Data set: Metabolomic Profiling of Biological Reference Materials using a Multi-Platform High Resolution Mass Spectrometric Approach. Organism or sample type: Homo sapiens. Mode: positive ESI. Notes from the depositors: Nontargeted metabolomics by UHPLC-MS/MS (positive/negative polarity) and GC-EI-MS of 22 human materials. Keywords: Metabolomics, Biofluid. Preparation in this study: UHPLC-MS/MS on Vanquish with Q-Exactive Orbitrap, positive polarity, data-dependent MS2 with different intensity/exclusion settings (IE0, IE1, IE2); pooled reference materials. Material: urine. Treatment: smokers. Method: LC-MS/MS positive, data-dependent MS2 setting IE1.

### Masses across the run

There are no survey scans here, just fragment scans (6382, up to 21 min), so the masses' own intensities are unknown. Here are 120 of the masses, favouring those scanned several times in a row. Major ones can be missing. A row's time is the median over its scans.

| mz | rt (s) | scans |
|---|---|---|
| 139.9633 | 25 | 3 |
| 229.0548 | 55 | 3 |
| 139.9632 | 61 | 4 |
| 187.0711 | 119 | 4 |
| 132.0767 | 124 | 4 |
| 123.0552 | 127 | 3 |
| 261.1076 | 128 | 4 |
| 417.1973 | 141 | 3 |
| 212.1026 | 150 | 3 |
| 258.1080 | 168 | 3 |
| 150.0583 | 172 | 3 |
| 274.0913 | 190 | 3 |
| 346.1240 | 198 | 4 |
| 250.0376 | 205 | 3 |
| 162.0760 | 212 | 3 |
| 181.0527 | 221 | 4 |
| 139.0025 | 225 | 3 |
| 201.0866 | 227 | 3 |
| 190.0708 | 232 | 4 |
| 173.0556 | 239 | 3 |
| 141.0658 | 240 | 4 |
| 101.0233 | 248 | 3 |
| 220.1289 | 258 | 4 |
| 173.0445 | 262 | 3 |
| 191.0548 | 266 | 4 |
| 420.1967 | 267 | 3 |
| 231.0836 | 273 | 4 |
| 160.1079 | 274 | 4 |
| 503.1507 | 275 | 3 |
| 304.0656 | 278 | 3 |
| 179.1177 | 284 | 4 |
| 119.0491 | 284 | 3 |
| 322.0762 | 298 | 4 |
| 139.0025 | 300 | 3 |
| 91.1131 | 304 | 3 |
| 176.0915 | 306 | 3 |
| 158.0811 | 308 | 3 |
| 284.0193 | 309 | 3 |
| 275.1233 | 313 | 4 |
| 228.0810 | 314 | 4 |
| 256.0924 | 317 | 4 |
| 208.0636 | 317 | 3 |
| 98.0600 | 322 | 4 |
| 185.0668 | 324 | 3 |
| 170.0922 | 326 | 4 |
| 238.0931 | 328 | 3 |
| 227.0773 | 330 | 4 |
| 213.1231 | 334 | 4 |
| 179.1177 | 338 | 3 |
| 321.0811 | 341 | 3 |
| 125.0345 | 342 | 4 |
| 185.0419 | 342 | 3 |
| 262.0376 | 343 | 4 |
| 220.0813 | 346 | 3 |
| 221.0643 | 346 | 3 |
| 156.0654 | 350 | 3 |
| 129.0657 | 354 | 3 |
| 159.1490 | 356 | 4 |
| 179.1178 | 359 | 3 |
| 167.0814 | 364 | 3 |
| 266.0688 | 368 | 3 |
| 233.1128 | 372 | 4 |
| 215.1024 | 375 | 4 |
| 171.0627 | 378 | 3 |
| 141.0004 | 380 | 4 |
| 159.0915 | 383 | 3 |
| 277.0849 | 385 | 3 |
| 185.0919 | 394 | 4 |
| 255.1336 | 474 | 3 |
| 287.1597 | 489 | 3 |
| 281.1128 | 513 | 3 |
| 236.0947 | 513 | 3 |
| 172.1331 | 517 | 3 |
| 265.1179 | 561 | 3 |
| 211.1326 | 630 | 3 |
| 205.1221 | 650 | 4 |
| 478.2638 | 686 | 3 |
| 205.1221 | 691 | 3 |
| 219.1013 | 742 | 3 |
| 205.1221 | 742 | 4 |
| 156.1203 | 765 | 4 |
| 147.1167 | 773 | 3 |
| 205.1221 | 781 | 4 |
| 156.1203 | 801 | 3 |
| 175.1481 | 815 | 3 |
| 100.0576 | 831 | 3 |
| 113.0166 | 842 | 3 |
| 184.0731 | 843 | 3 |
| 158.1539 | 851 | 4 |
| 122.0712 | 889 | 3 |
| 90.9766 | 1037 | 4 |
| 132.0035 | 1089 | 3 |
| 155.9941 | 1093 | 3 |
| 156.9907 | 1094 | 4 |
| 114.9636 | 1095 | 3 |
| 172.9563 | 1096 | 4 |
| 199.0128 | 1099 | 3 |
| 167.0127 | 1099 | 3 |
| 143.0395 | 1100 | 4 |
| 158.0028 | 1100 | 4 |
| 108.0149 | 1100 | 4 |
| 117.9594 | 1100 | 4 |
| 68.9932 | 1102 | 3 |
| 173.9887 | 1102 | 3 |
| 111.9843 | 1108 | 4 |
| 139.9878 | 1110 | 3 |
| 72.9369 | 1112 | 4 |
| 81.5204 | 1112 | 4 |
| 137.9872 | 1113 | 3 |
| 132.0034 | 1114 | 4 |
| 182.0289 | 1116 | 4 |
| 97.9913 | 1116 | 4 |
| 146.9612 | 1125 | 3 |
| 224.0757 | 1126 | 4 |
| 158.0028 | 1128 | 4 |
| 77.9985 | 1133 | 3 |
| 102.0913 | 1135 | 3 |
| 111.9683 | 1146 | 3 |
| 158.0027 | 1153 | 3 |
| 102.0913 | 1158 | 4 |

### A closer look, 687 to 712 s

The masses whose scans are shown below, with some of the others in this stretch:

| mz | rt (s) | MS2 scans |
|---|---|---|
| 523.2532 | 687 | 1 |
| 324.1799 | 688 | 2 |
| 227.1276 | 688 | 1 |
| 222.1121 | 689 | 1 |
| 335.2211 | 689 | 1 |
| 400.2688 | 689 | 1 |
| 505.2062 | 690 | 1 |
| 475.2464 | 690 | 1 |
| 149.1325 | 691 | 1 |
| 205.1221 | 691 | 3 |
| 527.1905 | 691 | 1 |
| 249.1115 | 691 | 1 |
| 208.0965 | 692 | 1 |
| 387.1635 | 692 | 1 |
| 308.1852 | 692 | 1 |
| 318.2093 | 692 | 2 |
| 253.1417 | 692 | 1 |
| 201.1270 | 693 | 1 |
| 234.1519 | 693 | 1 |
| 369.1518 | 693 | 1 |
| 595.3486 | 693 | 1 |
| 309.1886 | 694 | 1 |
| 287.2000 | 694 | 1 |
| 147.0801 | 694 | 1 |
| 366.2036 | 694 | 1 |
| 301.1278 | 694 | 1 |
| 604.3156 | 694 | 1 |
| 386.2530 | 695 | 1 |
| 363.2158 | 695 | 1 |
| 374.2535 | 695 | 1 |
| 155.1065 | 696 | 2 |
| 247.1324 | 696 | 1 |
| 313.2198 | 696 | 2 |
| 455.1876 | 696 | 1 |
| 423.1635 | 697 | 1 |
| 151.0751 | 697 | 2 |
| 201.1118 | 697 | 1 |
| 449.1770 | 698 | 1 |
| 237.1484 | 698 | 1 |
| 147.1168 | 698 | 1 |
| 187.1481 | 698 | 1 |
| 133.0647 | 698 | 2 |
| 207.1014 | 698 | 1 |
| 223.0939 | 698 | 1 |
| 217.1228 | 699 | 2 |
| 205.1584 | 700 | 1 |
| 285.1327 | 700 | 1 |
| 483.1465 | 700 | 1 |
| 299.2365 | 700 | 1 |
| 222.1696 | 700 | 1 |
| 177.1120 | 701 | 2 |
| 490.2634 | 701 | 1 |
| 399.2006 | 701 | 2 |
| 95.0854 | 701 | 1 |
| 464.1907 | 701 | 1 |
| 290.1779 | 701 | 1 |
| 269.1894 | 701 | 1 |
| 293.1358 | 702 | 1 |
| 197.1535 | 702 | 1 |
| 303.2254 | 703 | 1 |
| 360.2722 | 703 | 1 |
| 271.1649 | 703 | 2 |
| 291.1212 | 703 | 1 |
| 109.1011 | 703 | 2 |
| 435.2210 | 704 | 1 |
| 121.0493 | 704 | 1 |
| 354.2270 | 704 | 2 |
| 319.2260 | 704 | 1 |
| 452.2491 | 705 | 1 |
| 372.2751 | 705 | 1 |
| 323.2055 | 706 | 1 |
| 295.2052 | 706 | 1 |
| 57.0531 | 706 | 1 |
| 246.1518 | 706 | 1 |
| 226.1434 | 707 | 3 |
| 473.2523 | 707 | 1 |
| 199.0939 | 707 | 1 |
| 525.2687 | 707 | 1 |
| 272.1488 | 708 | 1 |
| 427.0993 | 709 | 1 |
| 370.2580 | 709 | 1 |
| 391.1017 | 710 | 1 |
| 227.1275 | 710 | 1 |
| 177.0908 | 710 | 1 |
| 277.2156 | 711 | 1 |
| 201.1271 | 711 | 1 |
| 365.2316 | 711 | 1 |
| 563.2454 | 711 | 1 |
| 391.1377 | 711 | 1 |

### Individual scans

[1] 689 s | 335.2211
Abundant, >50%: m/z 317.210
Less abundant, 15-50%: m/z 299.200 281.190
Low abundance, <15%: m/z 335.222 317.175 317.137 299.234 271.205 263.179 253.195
Tentatively bicyclo-PGE2, CCCCC1C(=O)CCC2C(CC=CCCCC(=O)O)C(=O)CC12 (C20H30O4, [M+H]+). (p = 0.52).
Annotated peaks: m/z 253.195 C19H25+; m/z 263.179 C20H23+; m/z 271.205 C19H27O+; m/z 281.190 C20H25O+; m/z 299.200 C20H27O2+; m/z 317.210 C20H29O3+; m/z 335.222 C20H31O4+ precursor
Ranked candidates for C20H30O4 [M+H]+: 0.52 bicyclo-PGE2, CCCCC1C(=O)CCC2C(CC=CCCCC(=O)O)C(=O)CC12; 0.48 other

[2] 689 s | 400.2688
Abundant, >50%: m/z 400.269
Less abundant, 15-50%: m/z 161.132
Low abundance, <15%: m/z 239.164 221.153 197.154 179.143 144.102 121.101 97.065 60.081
The ion is C21H38NO6+. (p = 0.99).
Annotated peaks: m/z 60.081 C3H10N+; m/z 97.065 C6H9O+; m/z 121.101 C9H13+; m/z 144.102 C7H14NO2+; m/z 161.132 C12H17+; m/z 179.143 C12H19O+; m/z 197.154 C12H21O2+; m/z 221.153 C14H21O2+; m/z 239.164 C14H23O3+; m/z 400.269 C21H38NO6+ precursor

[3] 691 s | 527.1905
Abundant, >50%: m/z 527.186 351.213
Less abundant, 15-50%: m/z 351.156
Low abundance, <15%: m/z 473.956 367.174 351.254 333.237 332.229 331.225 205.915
Ion formula probably C26H32NaO10+. Another ion of the same compound would help confirm this.

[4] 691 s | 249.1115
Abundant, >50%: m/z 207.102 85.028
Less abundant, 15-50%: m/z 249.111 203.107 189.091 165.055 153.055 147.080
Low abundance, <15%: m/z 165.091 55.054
The ion is C14H17O4+. (p = 1.00).
Annotated peaks: m/z 55.054 C4H7+; m/z 85.028 C4H5O2+; m/z 147.080 C10H11O+; m/z 153.055 C8H9O3+; m/z 165.055 C9H9O3+; m/z 165.091 C10H13O2+; m/z 189.091 C12H13O2+; m/z 203.107 C13H15O2+; m/z 207.102 C12H15O3+; m/z 249.111 C14H17O4+ precursor

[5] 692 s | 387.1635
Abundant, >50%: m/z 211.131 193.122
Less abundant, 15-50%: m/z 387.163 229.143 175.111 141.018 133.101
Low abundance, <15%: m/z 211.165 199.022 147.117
Precursor loses C6H8O6 to 211.131. Fragments with one fitting formula: 147.117 C11H15+, 141.018 C6H5O4+, 133.101 C10H13+. Tentative formulas, best first: C17H24N4NaO5+, score 0.13; C12H28N4O8P+, score 0.12; C16H28NaO9+, score 0.09. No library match.

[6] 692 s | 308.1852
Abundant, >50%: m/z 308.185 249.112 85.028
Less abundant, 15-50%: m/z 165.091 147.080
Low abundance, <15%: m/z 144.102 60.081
The ion is C17H26NO4+. (p = 1.00).
Annotated peaks: m/z 60.081 C3H10N+; m/z 85.028 C4H5O2+; m/z 147.080 C10H11O+; m/z 165.091 C10H13O2+; m/z 249.112 C14H17O4+; m/z 308.185 C17H26NO4+ precursor

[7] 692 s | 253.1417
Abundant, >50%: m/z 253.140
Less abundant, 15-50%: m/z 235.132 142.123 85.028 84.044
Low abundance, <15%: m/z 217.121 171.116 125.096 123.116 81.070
Precursor loses H2O to 235.132, 2 H2O to 217.121. Fragments with one fitting formula: 142.123 C8H16NO+, 125.096 C8H13O+, 123.116 C9H15+, 85.028 C4H5O2+, 81.070 C6H9+. No confident formula. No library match.

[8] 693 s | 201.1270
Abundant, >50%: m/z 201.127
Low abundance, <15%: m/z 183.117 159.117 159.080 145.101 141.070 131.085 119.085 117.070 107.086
The ion is C14H17O+. (p = 1.00).
Annotated peaks: m/z 107.086 C8H11+; m/z 117.070 C9H9+; m/z 119.085 C9H11+; m/z 131.085 C10H11+; m/z 141.070 C11H9+; m/z 145.101 C11H13+; m/z 159.080 C11H11O+; m/z 159.117 C12H15+; m/z 183.117 C14H15+; m/z 201.127 C14H17O+ precursor

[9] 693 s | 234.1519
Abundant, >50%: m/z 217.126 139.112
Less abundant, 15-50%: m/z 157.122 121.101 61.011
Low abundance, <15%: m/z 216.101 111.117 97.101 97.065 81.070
Formula C11H23NO2S ([M+H]+), rings plus double bonds: 1. No structure assigned.
Annotated peaks: m/z 61.011 C2H5S+; m/z 81.070 C6H9+; m/z 97.065 C6H9O+; m/z 97.101 C7H13+; m/z 111.117 C8H15+; m/z 121.101 C9H13+; m/z 139.112 C9H15O+; m/z 157.122 C9H17O2+; m/z 217.126 C11H21O2S+

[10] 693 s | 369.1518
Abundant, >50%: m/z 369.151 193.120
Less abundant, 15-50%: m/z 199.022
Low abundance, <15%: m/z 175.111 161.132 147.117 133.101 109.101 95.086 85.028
Ion C16H26NaO8+, likely [M+Na]+ of C16H26O8; structure open. (p = 0.95).
Annotated peaks: m/z 85.028 C4H5O2+; m/z 95.086 C7H11+; m/z 109.101 C8H13+; m/z 133.101 C10H13+; m/z 147.117 C11H15+; m/z 161.132 C12H17+; m/z 175.111 C12H15O+; m/z 193.120 C10H18NaO2+; m/z 199.022 C6H8NaO6+; m/z 369.151 C16H26NaO8+ precursor

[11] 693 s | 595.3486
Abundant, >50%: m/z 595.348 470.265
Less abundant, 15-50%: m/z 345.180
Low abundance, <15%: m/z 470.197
Ion C33H47N4O6+, likely [M+H]+ of C33H46N4O6; structure open. (p = 0.77).
Annotated peaks: m/z 345.180 C19H25N2O4+; m/z 470.265 C26H36N3O5+; m/z 595.348 C33H47N4O6+ precursor

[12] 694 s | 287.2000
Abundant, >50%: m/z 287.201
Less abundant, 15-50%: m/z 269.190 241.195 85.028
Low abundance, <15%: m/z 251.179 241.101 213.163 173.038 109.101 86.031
Precursor loses H2O to 269.190, 2 H2O to 251.179, CH2O2 to 241.195. Fragments with one fitting formula: 109.101 C8H13+, 85.028 C4H5O2+. No confident formula. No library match.

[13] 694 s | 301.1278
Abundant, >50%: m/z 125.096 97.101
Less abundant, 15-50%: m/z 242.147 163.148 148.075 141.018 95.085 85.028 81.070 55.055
Ion formula probably C14H21O7+. (p = 0.90).
Annotated peaks: m/z 55.055 C4H7+; m/z 81.070 C6H9+; m/z 85.028 C4H5O2+; m/z 95.085 C7H11+; m/z 97.101 C7H13+; m/z 125.096 C8H13O+; m/z 141.018 C6H5O4+

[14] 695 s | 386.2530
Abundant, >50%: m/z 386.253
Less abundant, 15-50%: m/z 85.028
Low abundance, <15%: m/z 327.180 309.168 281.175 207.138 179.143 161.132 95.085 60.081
Lipid: CAR 13:2;O2 (C20H35NO6, [M+H]+).
Annotated peaks: m/z 60.081 C3H10N+; m/z 85.028 C4H5O2+; m/z 95.085 C7H11+; m/z 161.132 C12H17+; m/z 179.143 C12H19O+; m/z 207.138 C13H19O2+; m/z 281.175 C16H25O4+; m/z 309.168 C17H25O5+; m/z 327.180 C17H27O6+; m/z 386.253 C20H36NO6+ precursor

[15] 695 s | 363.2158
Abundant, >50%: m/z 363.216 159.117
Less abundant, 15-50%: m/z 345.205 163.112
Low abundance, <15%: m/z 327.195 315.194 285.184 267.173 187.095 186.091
The ion is C21H31O5+. (p = 1.00). Class: Steroids and steroid derivatives.
Annotated peaks: m/z 159.117 C12H15+; m/z 163.112 C11H15O+; m/z 267.173 C19H23O+; m/z 285.184 C19H25O2+; m/z 315.194 C20H27O3+; m/z 327.195 C21H27O3+; m/z 345.205 C21H29O4+; m/z 363.216 C21H31O5+ precursor

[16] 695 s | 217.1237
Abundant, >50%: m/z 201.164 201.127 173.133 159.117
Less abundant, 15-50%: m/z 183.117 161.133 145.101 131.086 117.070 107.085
Fragments with one fitting formula: 173.133 C13H17+, 161.133 C12H17+, 159.117 C12H15+, 145.101 C11H13+, 131.086 C10H11+, 117.070 C9H9+, 107.085 C8H11+. No confident formula. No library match.

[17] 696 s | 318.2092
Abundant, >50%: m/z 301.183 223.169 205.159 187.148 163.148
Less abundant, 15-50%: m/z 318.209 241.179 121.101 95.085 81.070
Ion C16H32NO3S+, likely [M+NH4]+ of C16H28O3S; structure open. (p = 0.84).
Annotated peaks: m/z 81.070 C6H9+; m/z 95.085 C7H11+; m/z 121.101 C9H13+; m/z 163.148 C12H19+; m/z 187.148 C14H19+; m/z 205.159 C14H21O+; m/z 223.169 C14H23O2+; m/z 241.179 C14H25O3+; m/z 301.183 C16H29O3S+; m/z 318.209 C16H32NO3S+ precursor

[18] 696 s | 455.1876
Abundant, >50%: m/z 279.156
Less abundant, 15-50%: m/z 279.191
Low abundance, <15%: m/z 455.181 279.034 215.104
The ion is C20H32NaO10+. (p = 0.99).
Annotated peaks: m/z 215.104 C12H16NaO2+; m/z 279.034 C9H11O10+; m/z 279.156 C14H24NaO4+

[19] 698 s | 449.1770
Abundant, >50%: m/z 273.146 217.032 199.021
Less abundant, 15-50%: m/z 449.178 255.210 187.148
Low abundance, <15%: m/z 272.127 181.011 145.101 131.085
Ion C21H30NaO9+, likely [M+Na]+ of C21H30O9; structure open. (p = 0.92).
Annotated peaks: m/z 131.085 C10H11+; m/z 145.101 C11H13+; m/z 181.011 C6H6NaO5+; m/z 187.148 C14H19+; m/z 199.021 C6H8NaO6+; m/z 217.032 C6H10NaO7+; m/z 273.146 C15H22NaO3+; m/z 449.178 C21H30NaO9+ precursor

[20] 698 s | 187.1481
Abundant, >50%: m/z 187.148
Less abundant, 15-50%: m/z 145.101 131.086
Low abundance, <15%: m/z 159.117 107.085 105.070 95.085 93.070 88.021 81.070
The ion is C14H19+. (p = 1.00).
Annotated peaks: m/z 81.070 C6H9+; m/z 93.070 C7H9+; m/z 95.085 C7H11+; m/z 105.070 C8H9+; m/z 107.085 C8H11+; m/z 131.086 C10H11+; m/z 145.101 C11H13+; m/z 159.117 C12H15+; m/z 187.148 C14H19+ precursor

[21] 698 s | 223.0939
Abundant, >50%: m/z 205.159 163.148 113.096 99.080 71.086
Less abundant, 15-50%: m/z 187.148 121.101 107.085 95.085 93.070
The ion is C10H16NaO4+. Another ion of the same compound would help confirm this. (p = 0.93).
Annotated peaks: m/z 71.086 C5H11+; m/z 93.070 C7H9+; m/z 95.085 C7H11+; m/z 99.080 C6H11O+; m/z 107.085 C8H11+; m/z 113.096 C7H13O+; m/z 121.101 C9H13+

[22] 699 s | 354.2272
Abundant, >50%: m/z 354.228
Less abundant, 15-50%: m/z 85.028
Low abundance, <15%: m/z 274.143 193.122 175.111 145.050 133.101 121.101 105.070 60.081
[M+H]+ of CAR 12:3;O, C19H31NO5 (rule-based lipid annotation). Only the carbons, unsaturation and extra oxygens of the chain are known.
Annotated peaks: m/z 60.081 C3H10N+; m/z 85.028 C4H5O2+; m/z 105.070 C8H9+; m/z 121.101 C9H13+; m/z 133.101 C10H13+; m/z 145.050 C6H9O4+; m/z 175.111 C12H15O+; m/z 193.122 C12H17O2+; m/z 274.143 C16H20NO3+; m/z 354.228 C19H32NO5+ precursor

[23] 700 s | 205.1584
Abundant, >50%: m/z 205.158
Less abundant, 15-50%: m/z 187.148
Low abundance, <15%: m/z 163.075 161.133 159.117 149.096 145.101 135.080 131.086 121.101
The ion is C14H21O+. (p = 1.00).
Annotated peaks: m/z 121.101 C9H13+; m/z 131.086 C10H11+; m/z 135.080 C9H11O+; m/z 145.101 C11H13+; m/z 149.096 C10H13O+; m/z 159.117 C12H15+; m/z 161.133 C12H17+; m/z 187.148 C14H19+; m/z 205.158 C14H21O+ precursor

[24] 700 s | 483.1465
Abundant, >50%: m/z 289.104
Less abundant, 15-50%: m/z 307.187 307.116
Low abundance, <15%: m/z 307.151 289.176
Precursor loses C6H8O6 to 307.116. Tentative formulas, best first: C20H28NaO12+, score 0.86. The first would be C20H28O12 as [M+Na]+. Assuming C20H28NaO12+: assigned ions: 307.151 C15H24NaO5+, 307.116 C14H20NaO6+, 289.176 C16H26NaO3+, 289.104 C14H18NaO5+. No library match.

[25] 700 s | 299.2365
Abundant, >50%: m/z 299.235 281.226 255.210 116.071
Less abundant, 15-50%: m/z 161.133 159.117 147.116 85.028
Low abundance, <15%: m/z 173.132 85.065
The ion is C21H31O+. (p = 1.00).
Annotated peaks: m/z 85.065 C5H9O+; m/z 147.116 C11H15+; m/z 159.117 C12H15+; m/z 161.133 C12H17+; m/z 173.132 C13H17+; m/z 255.210 C19H27+; m/z 281.226 C21H29+; m/z 299.235 C21H31O+ precursor

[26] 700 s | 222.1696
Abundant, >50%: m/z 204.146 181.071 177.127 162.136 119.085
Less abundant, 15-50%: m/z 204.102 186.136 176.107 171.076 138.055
No confident formula. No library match.

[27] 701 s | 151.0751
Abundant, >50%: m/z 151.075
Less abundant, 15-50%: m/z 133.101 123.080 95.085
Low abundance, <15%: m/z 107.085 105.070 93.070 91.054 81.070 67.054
The ion is C9H11O2+. (p = 1.00).
Annotated peaks: m/z 67.054 C5H7+; m/z 81.070 C6H9+; m/z 91.054 C7H7+; m/z 93.070 C7H9+; m/z 95.085 C7H11+; m/z 105.070 C8H9+; m/z 107.085 C8H11+; m/z 123.080 C8H11O+; m/z 151.075 C9H11O2+ precursor

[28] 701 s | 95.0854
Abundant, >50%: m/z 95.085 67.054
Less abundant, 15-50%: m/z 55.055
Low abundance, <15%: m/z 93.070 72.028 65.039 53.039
The ion is C7H11+. (p = 1.00).
Annotated peaks: m/z 55.055 C4H7+; m/z 67.054 C5H7+; m/z 95.085 C7H11+ precursor

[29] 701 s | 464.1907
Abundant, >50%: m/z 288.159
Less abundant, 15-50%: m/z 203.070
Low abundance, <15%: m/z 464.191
The ion is C23H30NO9+. (p = 1.00). Class: Organooxygen compounds.
Annotated peaks: m/z 203.070 C12H11O3+; m/z 288.159 C17H22NO3+; m/z 464.191 C23H30NO9+ precursor

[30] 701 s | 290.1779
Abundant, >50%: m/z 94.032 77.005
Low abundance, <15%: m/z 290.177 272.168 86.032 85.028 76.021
Formula C14H27NO3S ([M+H]+), rings plus double bonds: 2. No structure assigned.
Annotated peaks: m/z 76.021 C2H6NS+; m/z 77.005 C2H5OS+; m/z 85.028 C4H5O2+; m/z 94.032 C2H8NOS+; m/z 290.177 C14H28NO3S+ precursor

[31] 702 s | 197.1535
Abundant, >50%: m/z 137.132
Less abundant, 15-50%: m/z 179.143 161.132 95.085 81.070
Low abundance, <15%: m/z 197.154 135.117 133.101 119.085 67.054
The ion is C12H21O2+. (p = 1.00).
Annotated peaks: m/z 67.054 C5H7+; m/z 81.070 C6H9+; m/z 95.085 C7H11+; m/z 119.085 C9H11+; m/z 133.101 C10H13+; m/z 135.117 C10H15+; m/z 137.132 C10H17+; m/z 161.132 C12H17+; m/z 179.143 C12H19O+; m/z 197.154 C12H21O2+ precursor

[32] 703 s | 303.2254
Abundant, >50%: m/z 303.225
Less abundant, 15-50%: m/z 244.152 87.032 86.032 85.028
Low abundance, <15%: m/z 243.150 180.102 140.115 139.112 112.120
Precursor loses C3H9N to 244.152. Fragments with one fitting formula: 85.028 C4H5O2+. No confident formula. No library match.

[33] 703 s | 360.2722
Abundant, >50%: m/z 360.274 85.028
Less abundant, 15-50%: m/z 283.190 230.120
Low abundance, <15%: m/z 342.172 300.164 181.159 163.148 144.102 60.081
Ion C19H38NO5+, likely [M+H]+ of C19H37NO5; structure open. (p = 0.85).
Annotated peaks: m/z 60.081 C3H10N+; m/z 85.028 C4H5O2+; m/z 144.102 C7H14NO2+; m/z 163.148 C12H19+; m/z 181.159 C12H21O+; m/z 283.190 C16H27O4+; m/z 360.274 C19H38NO5+ precursor

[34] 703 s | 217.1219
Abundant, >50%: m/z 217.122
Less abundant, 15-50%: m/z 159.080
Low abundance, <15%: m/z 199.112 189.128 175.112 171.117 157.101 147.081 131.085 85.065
The ion is C14H17O2+. (p = 1.00).
Annotated peaks: m/z 85.065 C5H9O+; m/z 131.085 C10H11+; m/z 147.081 C10H11O+; m/z 157.101 C12H13+; m/z 159.080 C11H11O+; m/z 171.117 C13H15+; m/z 175.112 C12H15O+; m/z 189.128 C13H17O+; m/z 199.112 C14H15O+; m/z 217.122 C14H17O2+ precursor

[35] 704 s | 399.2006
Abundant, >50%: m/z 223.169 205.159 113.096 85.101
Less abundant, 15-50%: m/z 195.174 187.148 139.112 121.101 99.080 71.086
The ion is C20H31O8+. (p = 0.93).
Annotated peaks: m/z 71.086 C5H11+; m/z 85.101 C6H13+; m/z 99.080 C6H11O+; m/z 113.096 C7H13O+; m/z 121.101 C9H13+; m/z 139.112 C9H15O+; m/z 187.148 C14H19+; m/z 195.174 C13H23O+; m/z 205.159 C14H21O+; m/z 223.169 C14H23O2+

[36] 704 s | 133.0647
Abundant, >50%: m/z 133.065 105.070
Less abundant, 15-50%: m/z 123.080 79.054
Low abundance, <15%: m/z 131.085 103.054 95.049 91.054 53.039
The ion is C9H9O+. (p = 1.00). Class: Benzene and substituted derivatives.
Annotated peaks: m/z 79.054 C6H7+; m/z 91.054 C7H7+; m/z 95.049 C6H7O+; m/z 103.054 C8H7+; m/z 105.070 C8H9+; m/z 133.065 C9H9O+ precursor

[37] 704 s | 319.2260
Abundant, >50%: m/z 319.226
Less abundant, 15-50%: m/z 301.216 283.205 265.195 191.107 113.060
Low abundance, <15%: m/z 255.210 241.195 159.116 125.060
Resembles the [M+H-H2O]+ spectrum of Deoxycholic acid (CC(CCC(=O)O)C1CCC2C3CCC4CC(O)CCC4(C)C3CC(O)C12C, m/z 375.2894); the precursor differs by -C4H8. 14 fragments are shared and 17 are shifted. Ion formula C20H31O3+. The scaffold is a hypothesis.
Annotated peaks: m/z 125.060 C7H9O2+; m/z 159.116 C12H15+; m/z 191.107 C12H15O2+; m/z 255.210 C19H27+; m/z 265.195 C20H25+; m/z 283.205 C20H27O+; m/z 301.216 C20H29O2+; m/z 319.226 C20H31O3+ precursor

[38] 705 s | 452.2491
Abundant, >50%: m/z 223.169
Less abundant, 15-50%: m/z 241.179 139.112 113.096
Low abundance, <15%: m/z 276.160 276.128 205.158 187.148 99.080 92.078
Ion C20H38NO10+, likely [M+NH4]+ of C20H34O10; structure open. (p = 0.95).
Annotated peaks: m/z 99.080 C6H11O+; m/z 113.096 C7H13O+; m/z 139.112 C9H15O+; m/z 187.148 C14H19+; m/z 205.158 C14H21O+; m/z 223.169 C14H23O2+; m/z 241.179 C14H25O3+

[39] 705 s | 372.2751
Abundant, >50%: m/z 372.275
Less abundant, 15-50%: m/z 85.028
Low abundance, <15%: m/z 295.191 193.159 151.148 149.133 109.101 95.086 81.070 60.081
Level 3: CAR 13:1;O | C20H37NO5 | [M+H]+.
Annotated peaks: m/z 60.081 C3H10N+; m/z 81.070 C6H9+; m/z 85.028 C4H5O2+; m/z 95.086 C7H11+; m/z 109.101 C8H13+; m/z 149.133 C11H17+; m/z 151.148 C11H19+; m/z 193.159 C13H21O+; m/z 295.191 C17H27O4+; m/z 372.275 C20H38NO5+ precursor

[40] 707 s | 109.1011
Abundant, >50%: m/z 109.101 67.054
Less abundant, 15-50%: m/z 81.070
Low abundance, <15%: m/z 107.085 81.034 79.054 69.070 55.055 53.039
The ion is C8H13+. May be an in-source fragment. (p = 1.00).
Annotated peaks: m/z 55.055 C4H7+; m/z 67.054 C5H7+; m/z 69.070 C5H9+; m/z 79.054 C6H7+; m/z 81.070 C6H9+; m/z 109.101 C8H13+ precursor

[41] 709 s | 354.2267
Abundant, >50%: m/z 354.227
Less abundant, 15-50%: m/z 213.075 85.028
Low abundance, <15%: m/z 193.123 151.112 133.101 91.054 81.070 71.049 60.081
[M+H]+ of CAR 12:3;O, C19H31NO5 (rule-based lipid annotation).
Annotated peaks: m/z 60.081 C3H10N+; m/z 71.049 C4H7O+; m/z 81.070 C6H9+; m/z 85.028 C4H5O2+; m/z 91.054 C7H7+; m/z 133.101 C10H13+; m/z 151.112 C10H15O+; m/z 193.123 C12H17O2+; m/z 213.075 C10H13O5+; m/z 354.227 C19H32NO5+ precursor

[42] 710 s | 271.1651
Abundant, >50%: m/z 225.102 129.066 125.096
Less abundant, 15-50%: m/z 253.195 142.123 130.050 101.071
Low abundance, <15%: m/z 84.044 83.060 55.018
The ion is C13H23N2O4+. (p = 1.00). Class: Carboxylic acids and derivatives.
Annotated peaks: m/z 55.018 C3H3O+; m/z 83.060 C4H7N2+; m/z 84.044 C4H6NO+; m/z 101.071 C4H9N2O+; m/z 125.096 C8H13O+; m/z 129.066 C5H9N2O2+; m/z 130.050 C5H8NO3+; m/z 142.123 C8H16NO+

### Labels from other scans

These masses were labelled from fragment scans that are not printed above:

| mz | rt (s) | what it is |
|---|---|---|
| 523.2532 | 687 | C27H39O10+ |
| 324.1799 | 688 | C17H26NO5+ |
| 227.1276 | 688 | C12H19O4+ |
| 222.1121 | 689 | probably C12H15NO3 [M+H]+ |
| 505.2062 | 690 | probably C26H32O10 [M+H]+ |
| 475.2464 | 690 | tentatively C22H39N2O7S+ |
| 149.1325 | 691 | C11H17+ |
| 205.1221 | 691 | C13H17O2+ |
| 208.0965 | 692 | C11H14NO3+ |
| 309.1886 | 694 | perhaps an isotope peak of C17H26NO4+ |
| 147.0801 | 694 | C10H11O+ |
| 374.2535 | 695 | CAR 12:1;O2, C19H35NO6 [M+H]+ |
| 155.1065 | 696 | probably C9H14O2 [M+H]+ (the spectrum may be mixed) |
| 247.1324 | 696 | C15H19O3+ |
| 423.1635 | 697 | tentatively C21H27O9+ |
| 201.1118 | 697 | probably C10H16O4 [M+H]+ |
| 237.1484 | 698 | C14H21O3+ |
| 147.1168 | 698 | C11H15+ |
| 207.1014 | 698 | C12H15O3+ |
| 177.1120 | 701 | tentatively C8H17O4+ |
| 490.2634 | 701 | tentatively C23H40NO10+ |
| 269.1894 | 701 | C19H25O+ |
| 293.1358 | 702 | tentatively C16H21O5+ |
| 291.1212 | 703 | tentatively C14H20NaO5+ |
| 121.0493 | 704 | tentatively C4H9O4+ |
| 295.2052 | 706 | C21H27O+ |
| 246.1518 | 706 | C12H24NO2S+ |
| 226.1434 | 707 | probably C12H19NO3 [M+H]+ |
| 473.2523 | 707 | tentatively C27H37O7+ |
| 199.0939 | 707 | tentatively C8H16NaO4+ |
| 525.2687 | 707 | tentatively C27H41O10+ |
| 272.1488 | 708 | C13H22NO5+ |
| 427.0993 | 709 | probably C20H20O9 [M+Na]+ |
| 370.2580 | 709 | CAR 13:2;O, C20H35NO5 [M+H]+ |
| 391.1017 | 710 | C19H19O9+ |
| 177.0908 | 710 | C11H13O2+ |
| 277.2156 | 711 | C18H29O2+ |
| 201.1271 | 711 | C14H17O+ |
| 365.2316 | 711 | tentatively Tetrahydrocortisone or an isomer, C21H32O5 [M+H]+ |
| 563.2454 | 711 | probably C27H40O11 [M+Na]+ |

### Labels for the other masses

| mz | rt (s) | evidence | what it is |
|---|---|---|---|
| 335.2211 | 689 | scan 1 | tentatively bicyclo-PGE2, C20H30O4 [M+H]+ |
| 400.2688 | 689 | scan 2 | C21H38NO6+ |
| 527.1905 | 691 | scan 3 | tentatively C26H32NaO10+ |
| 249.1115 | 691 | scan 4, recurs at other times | C14H17O4+ (perhaps background, or a peak's tail) |
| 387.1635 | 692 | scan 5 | unknown |
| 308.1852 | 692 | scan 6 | C17H26NO4+ |
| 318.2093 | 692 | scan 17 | probably C16H28O3S [M+NH4]+ |
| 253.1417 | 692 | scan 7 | unknown |
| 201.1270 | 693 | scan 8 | C14H17O+ |
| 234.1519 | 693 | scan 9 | probably C11H23NO2S [M+H]+ |
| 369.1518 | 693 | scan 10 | probably C16H26O8 [M+Na]+ |
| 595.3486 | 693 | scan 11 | probably C33H46N4O6 [M+H]+ |
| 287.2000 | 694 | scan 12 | unknown |
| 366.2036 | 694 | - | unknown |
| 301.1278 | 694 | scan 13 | tentatively C14H21O7+ |
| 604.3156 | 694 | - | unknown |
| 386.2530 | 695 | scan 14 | CAR 13:2;O2, C20H35NO6 [M+H]+ |
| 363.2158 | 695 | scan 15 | C21H31O5+ |
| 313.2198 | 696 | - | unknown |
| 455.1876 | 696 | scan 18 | C20H32NaO10+ |
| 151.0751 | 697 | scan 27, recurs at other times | C9H11O2+ (perhaps background, or a peak's tail) |
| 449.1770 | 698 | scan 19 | probably C21H30O9 [M+Na]+ |
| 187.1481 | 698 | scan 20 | C14H19+ |
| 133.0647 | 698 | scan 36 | C9H9O+ |
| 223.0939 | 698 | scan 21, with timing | probably [M+Na]+ of the molecule that gives 201.1118 (C10H16O4) |
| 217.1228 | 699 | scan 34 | C14H17O2+ |
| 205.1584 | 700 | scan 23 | C14H21O+ |
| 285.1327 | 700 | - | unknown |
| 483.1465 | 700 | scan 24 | unknown |
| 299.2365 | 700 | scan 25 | C21H31O+ |
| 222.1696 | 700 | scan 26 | unknown |
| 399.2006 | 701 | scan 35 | C20H31O8+ |
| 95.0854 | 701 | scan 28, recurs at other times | C7H11+ (perhaps background, or a peak's tail) |
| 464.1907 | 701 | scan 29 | C23H30NO9+ |
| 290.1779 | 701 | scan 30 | probably C14H27NO3S [M+H]+ |
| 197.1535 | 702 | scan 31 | C12H21O2+ |
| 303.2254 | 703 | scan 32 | unknown |
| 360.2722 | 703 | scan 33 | probably C19H37NO5 [M+H]+ |
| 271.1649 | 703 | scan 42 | C13H23N2O4+ |
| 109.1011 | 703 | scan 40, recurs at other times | C8H13+ (perhaps background, or a peak's tail) |
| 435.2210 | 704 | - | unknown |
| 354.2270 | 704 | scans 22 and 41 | CAR 12:3;O, C19H31NO5 [M+H]+ |
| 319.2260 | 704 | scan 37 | C20H31O3+ |
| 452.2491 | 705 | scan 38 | probably C20H34O10 [M+NH4]+ |
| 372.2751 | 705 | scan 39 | CAR 13:1;O, C20H37NO5 [M+H]+ |
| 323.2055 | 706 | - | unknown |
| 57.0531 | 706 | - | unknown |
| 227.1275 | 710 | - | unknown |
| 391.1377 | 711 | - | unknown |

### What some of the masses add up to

- At 697 s, 2 masses probably come from one molecule, C10H16O4: 201.1118 [M+H]+ and 223.0939 [M+Na]+.